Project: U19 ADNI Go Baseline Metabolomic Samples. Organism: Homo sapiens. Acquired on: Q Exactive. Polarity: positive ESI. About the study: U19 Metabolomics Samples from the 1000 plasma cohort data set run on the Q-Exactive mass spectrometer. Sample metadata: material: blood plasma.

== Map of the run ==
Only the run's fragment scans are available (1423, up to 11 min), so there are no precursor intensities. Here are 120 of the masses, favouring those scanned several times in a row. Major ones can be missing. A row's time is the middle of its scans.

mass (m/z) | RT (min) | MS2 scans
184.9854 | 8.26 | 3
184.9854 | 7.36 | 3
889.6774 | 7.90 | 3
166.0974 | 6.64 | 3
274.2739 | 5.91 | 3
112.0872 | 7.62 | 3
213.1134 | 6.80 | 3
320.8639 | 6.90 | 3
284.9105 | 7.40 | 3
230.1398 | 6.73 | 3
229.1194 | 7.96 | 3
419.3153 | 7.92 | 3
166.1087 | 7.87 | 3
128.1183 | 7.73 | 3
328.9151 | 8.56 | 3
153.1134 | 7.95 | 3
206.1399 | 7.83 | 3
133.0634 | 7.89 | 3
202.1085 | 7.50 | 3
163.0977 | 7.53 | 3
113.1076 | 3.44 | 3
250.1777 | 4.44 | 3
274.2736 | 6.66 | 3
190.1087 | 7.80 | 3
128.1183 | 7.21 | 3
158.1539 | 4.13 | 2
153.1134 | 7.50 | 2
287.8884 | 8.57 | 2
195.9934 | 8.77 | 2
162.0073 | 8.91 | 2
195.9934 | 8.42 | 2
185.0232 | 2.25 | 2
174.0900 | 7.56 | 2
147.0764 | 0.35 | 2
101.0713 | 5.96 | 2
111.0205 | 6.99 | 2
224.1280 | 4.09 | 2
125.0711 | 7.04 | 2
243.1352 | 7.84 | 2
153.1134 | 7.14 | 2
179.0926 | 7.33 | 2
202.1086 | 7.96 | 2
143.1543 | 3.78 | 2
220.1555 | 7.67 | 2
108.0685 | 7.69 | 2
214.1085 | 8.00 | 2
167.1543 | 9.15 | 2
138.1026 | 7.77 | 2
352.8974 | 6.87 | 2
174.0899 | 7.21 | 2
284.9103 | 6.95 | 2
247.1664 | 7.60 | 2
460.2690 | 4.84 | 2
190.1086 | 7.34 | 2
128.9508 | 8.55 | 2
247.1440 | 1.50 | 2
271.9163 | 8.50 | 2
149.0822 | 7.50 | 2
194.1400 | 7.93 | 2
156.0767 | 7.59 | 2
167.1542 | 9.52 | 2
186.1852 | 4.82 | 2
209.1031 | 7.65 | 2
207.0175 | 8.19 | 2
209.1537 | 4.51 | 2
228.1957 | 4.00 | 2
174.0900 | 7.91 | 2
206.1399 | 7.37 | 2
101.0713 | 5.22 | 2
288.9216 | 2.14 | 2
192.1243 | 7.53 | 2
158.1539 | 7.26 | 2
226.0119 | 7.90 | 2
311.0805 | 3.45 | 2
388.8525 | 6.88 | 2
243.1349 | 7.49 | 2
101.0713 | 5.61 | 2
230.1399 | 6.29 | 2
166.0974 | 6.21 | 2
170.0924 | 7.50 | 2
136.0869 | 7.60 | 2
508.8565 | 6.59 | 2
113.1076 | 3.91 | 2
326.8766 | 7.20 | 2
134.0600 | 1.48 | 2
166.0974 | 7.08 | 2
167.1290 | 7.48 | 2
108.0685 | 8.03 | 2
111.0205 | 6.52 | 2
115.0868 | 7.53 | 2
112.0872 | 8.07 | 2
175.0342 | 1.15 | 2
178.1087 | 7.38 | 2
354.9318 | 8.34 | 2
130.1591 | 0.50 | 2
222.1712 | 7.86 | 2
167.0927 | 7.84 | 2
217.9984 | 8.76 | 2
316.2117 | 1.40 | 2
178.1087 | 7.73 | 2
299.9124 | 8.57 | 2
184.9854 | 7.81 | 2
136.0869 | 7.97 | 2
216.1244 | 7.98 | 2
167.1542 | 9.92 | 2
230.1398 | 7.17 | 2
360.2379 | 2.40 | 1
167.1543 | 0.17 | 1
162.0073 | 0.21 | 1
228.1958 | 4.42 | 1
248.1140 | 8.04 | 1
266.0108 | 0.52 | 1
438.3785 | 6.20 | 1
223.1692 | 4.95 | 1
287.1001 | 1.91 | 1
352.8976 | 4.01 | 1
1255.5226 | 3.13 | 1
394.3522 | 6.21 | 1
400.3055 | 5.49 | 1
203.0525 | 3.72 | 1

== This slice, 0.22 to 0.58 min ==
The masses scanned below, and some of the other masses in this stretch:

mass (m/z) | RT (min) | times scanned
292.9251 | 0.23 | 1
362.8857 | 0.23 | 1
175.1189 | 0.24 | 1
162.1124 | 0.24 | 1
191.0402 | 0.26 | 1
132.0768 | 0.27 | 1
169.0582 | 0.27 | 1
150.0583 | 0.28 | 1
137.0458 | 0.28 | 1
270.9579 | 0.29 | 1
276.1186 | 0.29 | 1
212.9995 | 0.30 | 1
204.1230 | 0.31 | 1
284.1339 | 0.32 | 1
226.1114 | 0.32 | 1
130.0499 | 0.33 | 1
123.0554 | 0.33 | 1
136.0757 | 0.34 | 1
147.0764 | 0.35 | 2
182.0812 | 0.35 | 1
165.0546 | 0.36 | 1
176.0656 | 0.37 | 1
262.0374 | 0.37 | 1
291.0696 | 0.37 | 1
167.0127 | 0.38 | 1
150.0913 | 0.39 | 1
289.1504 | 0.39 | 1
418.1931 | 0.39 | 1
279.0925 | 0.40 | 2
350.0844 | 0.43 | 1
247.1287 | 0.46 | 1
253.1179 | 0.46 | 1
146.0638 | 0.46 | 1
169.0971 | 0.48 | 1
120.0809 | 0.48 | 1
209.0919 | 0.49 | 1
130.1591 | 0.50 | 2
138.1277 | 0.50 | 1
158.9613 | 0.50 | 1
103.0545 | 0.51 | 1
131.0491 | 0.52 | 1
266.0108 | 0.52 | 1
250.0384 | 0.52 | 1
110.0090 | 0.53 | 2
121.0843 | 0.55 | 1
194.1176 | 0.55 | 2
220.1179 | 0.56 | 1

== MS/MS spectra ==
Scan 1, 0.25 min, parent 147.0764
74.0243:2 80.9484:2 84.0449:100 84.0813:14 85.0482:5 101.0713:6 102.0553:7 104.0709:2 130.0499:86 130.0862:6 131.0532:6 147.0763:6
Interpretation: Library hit: Glutamine; C5H10N2O3; [M+H]+; NC(=O)CCC(N)C(=O)O.
Assigned peaks:
84.0449: C4H6NO+ (CH5NO2 lost)
101.0713: C4H9N2O+ (CH2O2 lost)
102.0553: C4H8NO2+ (CH3NO lost)
130.0499: C5H8NO3+ (NH3 lost)
147.0763: precursor

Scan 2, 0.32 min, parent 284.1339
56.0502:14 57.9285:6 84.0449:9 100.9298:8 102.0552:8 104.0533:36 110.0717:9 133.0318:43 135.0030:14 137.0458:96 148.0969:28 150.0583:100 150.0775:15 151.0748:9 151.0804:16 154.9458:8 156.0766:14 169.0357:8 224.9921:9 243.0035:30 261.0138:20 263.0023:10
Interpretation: Fragments with one fitting formula: 156.0766 C6H10N3O2+, 150.0775 C6H8N5+, 148.0969 C6H14NO3+, 137.0458 C5H5N4O+, 110.0717 C5H8N3+, 102.0552 C4H8NO2+, 84.0449 C4H6NO+.

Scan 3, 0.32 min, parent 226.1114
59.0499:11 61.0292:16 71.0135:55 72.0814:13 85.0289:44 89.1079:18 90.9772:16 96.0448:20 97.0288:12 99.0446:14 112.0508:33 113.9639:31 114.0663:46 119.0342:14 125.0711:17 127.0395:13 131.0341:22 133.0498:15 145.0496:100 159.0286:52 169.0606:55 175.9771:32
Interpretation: Fragments with one fitting formula: 72.0814 C4H10N+.

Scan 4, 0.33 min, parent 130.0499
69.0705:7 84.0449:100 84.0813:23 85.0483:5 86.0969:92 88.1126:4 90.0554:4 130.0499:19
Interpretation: Appears at about the same time as scan 1, and the two masses fit one molecule, C5H10N2O3, as [M+H]+ there and [M+H-NH3]+ here. From this scan alone: Tentatively Pyroglutamic acid, O=C1CCC(C(=O)O)N1 (C5H7NO3, [M+H]+).

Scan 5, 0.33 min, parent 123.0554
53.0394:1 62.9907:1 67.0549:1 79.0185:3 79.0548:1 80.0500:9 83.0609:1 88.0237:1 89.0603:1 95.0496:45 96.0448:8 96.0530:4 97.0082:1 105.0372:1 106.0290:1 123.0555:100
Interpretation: Ion formula C6H7N2O+; adduct and structure open.

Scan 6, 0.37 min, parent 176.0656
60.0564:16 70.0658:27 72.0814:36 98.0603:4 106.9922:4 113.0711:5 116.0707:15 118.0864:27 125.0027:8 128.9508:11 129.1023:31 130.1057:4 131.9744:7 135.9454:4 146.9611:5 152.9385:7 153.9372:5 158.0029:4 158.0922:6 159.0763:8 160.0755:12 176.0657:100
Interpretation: Fragments with one fitting formula: 113.0711 C5H9N2O+, 98.0603 C5H8NO+.

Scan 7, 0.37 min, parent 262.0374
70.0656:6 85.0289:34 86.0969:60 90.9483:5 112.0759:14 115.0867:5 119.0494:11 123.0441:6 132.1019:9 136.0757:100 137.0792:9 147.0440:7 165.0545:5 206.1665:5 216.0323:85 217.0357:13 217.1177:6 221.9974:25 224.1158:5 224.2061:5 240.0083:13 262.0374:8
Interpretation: Tentatively tyrosine O-sulfate, NC(Cc1ccc(OS(=O)(=O)O)cc1)C(=O)O (C9H11NO6S, [M+H]+). (p = 0.64).
Possible structures for C9H11NO6S [M+H]+ (probability):
tyrosine O-sulfate, NC(Cc1ccc(OS(=O)(=O)O)cc1)C(=O)O: 0.64
N-sulfotyrosine, O=C(O)C(Cc1ccc(O)cc1)NS(=O)(=O)O: 0.08
other: 0.28
Assigned peaks:
70.0656: C4H8N+
85.0289: C4H5O2+
112.0759: C6H10NO+
119.0494: C8H7O+
123.0441: C7H7O2+
136.0757: C8H10NO+
165.0545: C9H9O3+ (H3NO3S lost)
216.0323: C8H10NO4S+ (CH2O2 lost)
262.0374: precursor

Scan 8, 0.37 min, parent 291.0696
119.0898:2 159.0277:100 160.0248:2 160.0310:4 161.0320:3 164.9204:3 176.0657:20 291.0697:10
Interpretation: [M+Na]+ of C10H12N4O5, probably Inosine, O=c1nc[nH]c2c1ncn2C1OC(CO)C(O)C1O. (p = 0.82). Likely class: Purine nucleosides.
Possible structures for C10H12N4O5 [M+Na]+ (probability):
Inosine, O=c1nc[nH]c2c1ncn2C1OC(CO)C(O)C1O: 0.82
Allopurinol riboside, OCC1OC(n2ncc3c(O)ncnc32)C(O)C1O: 0.03
other: 0.15
Assigned peaks:
159.0277: C5H4N4NaO+
291.0697: precursor

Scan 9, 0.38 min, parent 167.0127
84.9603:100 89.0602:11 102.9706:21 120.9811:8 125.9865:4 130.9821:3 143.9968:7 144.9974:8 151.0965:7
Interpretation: Likely inorganic or metal-containing ion. (p = 0.80)

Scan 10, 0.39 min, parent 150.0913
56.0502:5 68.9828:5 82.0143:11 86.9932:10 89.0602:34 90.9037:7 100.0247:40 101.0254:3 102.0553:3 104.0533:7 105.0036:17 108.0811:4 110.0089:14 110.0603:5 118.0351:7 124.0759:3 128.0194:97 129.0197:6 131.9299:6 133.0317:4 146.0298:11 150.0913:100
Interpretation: Ion formula C9H12NO+; adduct and structure open. This ion alone may not settle the call. Much of the strong signal is not assigned to this ion.

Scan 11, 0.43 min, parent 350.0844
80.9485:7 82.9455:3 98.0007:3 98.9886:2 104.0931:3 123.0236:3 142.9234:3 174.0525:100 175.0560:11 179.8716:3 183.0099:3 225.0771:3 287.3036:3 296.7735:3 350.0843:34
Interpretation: [M+Na]+ of C14H17NO8; probably Acetaminophen glucuronide, CC(=O)Nc1ccc(OC2OC(C(=O)O)C(O)C(O)C2O)cc1 or a near isomer. (p = 0.73).
Assigned peaks:
174.0525: C8H9NNaO2+
350.0843: precursor

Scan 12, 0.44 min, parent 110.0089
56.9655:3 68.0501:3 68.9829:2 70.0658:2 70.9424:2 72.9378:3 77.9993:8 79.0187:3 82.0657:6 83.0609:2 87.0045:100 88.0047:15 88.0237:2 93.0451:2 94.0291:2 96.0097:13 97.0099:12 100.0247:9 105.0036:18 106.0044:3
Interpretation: Probably not a sample metabolite as such: magnesium adduct ion, MgC3H4NO2+. (p = 0.94)

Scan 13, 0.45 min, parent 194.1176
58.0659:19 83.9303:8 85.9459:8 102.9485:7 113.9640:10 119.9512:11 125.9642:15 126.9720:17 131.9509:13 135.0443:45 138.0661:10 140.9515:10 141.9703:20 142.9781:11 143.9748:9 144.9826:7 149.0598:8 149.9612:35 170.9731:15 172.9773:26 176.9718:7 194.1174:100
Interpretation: Ion formula C11H16NO2+; adduct and structure open. A better scan would help confirm this. Much of the strong signal is not assigned to this ion.

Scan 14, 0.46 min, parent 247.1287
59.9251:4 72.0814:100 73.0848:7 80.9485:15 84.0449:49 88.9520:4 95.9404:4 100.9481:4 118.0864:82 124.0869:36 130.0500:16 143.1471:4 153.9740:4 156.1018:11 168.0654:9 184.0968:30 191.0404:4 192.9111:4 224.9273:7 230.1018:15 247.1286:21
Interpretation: Tentatively gamma-glutamylvaline, CC(C)C(NC(=O)CCC(N)C(=O)O)C(=O)O (C10H18N2O5, [M+H]+). (p = 0.69). Likely class: Carboxylic acids and derivatives.
Possible structures for C10H18N2O5 [M+H]+ (probability):
gamma-glutamylvaline, CC(C)C(NC(=O)CCC(N)C(=O)O)C(=O)O: 0.69
2-amino-5-[[(1S)-1-carboxybutyl]amino]-5-oxopentanoic acid, CCCC(NC(=O)CCC(N)C(=O)O)C(=O)O: 0.04
other: 0.27
Assigned peaks:
72.0814: C4H10N+
84.0449: C4H6NO+
118.0864: C5H12NO2+
130.0500: C5H8NO3+
156.1018: C8H14NO2+ (C2H5NO3 lost)
168.0654: C8H10NO3+
184.0968: C9H14NO3+ (CH5NO2 lost)
230.1018: C10H16NO5+ (NH3 lost)
247.1286: precursor

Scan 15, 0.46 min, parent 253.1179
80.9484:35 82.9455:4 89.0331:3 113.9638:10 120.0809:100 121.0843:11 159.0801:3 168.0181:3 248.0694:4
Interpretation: [M+H]+ of C12H16N2O4; probably H-Phe-Ser-OH, NC(Cc1ccccc1)C(=O)NC(CO)C(=O)O or a near isomer. (p = 0.72).
Assigned peaks:
120.0809: C8H10N+

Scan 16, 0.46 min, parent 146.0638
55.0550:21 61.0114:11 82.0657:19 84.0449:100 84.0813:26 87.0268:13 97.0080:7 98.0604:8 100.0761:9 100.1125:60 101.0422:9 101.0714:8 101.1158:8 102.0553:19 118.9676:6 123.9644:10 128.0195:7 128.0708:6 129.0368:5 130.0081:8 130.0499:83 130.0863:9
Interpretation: Best ion formula, uncertain: C6H12NOS+. (p = 0.70).
Possible structures for C6H11NOS [M+H]+ (probability):
5-methylsulfinylpentyl nitrile, C[S+]([O-])CCCCC#N: 0.13
other: 0.87
Assigned peaks:
55.0550: C4H7+ (C2H5NOS lost)
61.0114: C2H5S+ (C4H7NO lost)
82.0657: C5H8N+ (CH4OS lost)
84.0449: C4H6NO+ (C2H6S lost)
84.0813: C5H10N+ (CH2OS lost)
87.0268: C4H7S+ (C2H5NO lost)
98.0604: C5H8NO+ (CH4S lost)
100.0761: C5H10NO+ (CH2S lost)
101.0422: C5H9S+ (CH3NO lost)
129.0368: C6H9OS+ (NH3 lost)

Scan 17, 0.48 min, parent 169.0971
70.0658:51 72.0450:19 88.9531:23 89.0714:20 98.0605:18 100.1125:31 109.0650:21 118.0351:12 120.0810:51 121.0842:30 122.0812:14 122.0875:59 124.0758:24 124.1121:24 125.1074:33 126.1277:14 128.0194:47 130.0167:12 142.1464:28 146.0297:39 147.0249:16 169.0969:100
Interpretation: Ion formula C8H13N2O2+; adduct and structure open.

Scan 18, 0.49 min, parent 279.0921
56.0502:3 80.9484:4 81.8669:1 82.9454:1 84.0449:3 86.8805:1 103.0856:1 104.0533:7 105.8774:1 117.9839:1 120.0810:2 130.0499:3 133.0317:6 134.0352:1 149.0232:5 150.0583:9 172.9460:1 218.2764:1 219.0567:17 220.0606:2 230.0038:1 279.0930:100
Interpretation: Fragments with one fitting formula: 120.0810 C8H10N+, 84.0449 C4H6NO+. Often a marker: 84.0449 (glutamate or glutamine fragment); isomers are possible.

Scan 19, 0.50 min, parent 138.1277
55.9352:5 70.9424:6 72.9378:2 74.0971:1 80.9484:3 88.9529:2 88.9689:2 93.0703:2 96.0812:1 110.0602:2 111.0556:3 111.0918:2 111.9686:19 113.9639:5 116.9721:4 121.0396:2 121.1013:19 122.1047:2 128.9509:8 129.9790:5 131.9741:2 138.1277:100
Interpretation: Ion formula C9H16N+; adduct and structure open.

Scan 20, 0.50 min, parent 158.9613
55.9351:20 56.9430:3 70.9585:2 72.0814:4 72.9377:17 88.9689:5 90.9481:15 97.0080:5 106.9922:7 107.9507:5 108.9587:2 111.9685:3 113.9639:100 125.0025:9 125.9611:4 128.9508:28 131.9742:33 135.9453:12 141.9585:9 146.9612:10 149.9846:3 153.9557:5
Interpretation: Likely inorganic or metal-containing ion. (p = 0.80)

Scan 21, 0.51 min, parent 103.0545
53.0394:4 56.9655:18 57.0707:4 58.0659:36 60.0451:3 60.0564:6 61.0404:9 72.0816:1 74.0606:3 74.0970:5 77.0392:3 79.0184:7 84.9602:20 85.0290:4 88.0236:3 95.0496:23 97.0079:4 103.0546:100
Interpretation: Best ion formula, uncertain: C8H7+. The call may need more than this one scan.

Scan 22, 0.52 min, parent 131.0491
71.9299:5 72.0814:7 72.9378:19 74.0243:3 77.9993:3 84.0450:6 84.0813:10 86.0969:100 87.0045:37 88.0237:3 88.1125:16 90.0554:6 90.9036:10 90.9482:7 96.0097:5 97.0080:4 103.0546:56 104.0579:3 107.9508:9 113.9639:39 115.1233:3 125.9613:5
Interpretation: Losses from the precursor: CO to 103.0546. Fragments with one fitting formula: 103.0546 C8H7+, 84.0813 C5H10N+.

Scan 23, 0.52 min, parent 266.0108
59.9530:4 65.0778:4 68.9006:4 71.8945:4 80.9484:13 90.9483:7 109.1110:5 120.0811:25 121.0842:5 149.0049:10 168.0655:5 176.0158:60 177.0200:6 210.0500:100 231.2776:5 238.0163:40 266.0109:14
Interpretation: Probably not a sample metabolite as such: iron adduct ion, FeC10H12NO4+. A better scan would help confirm this. (p = 0.72)

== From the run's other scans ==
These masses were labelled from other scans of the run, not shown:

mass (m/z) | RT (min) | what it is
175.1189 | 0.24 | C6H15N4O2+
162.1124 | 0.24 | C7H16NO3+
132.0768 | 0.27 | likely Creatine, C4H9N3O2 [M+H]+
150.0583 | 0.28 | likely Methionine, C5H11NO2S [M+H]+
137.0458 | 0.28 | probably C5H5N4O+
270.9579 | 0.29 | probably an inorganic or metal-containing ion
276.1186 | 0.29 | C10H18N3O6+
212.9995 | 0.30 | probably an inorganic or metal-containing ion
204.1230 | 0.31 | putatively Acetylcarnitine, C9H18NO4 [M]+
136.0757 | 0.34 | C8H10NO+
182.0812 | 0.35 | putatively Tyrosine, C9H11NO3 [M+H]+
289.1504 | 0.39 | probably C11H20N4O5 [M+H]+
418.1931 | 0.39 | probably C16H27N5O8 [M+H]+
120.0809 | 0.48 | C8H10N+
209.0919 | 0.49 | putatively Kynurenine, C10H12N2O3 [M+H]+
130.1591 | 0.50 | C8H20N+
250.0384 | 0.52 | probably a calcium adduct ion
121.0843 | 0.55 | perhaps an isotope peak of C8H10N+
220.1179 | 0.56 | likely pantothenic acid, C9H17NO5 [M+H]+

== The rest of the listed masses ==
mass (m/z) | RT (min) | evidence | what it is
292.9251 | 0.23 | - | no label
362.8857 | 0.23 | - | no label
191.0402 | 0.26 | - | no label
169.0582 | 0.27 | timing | probably [M+Na]+ of the molecule that gives 147.0764 (putatively Glutamine)
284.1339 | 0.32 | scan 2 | no label
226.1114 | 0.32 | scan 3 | no label
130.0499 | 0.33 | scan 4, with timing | tentatively Pyroglutamic acid, C5H7NO3 [M+H]+, though it may just be [M+H-NH3]+ of the molecule that gives 147.0764 (putatively Glutamine)
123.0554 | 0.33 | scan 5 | probably C6H7N2O+
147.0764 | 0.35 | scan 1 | putatively Glutamine, C5H10N2O3 [M+H]+
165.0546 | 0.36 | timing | probably [M+H-NH3]+ of the molecule that gives 182.0812 (putatively Tyrosine)
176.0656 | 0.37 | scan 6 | no label
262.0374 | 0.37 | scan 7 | tentatively tyrosine O-sulfate, C9H11NO6S [M+H]+
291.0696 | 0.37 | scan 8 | likely Inosine, C10H12N4O5 [M+Na]+
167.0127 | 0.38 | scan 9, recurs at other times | probably an inorganic or metal-containing ion (perhaps background, or a peak's tail)
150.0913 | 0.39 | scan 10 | probably C9H12NO+ (the spectrum may be mixed)
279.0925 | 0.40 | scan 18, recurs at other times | no label (perhaps background, or a peak's tail)
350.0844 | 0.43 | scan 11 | likely Acetaminophen glucuronide or an isomer, C14H17NO8 [M+Na]+
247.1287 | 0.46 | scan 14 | tentatively gamma-glutamylvaline, C10H18N2O5 [M+H]+
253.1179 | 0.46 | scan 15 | likely H-Phe-Ser-OH or an isomer, C12H16N2O4 [M+H]+
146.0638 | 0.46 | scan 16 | tentatively C6H12NOS+
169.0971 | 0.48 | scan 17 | probably C8H13N2O2+
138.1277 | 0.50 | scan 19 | probably C9H16N+
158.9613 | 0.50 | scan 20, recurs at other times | probably an inorganic or metal-containing ion (perhaps background, or a peak's tail)
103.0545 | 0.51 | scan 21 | tentatively C8H7+
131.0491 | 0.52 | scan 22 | no label
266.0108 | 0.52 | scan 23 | probably an iron adduct ion
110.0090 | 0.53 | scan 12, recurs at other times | probably a magnesium adduct ion (perhaps background, or a peak's tail)
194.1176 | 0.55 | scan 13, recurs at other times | probably C11H16NO2+ (the spectrum may be mixed) (perhaps background, or a peak's tail)

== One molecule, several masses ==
- At 0.35 min, 2 masses probably come from one molecule, putatively Glutamine (C5H10N2O3): 147.0764 [M+H]+ and 169.0582 [M+Na]+.
- At 0.35 min, 2 masses probably come from one molecule, putatively Tyrosine (C9H11NO3): 182.0812 [M+H]+ and 165.0546 [M+H-NH3]+.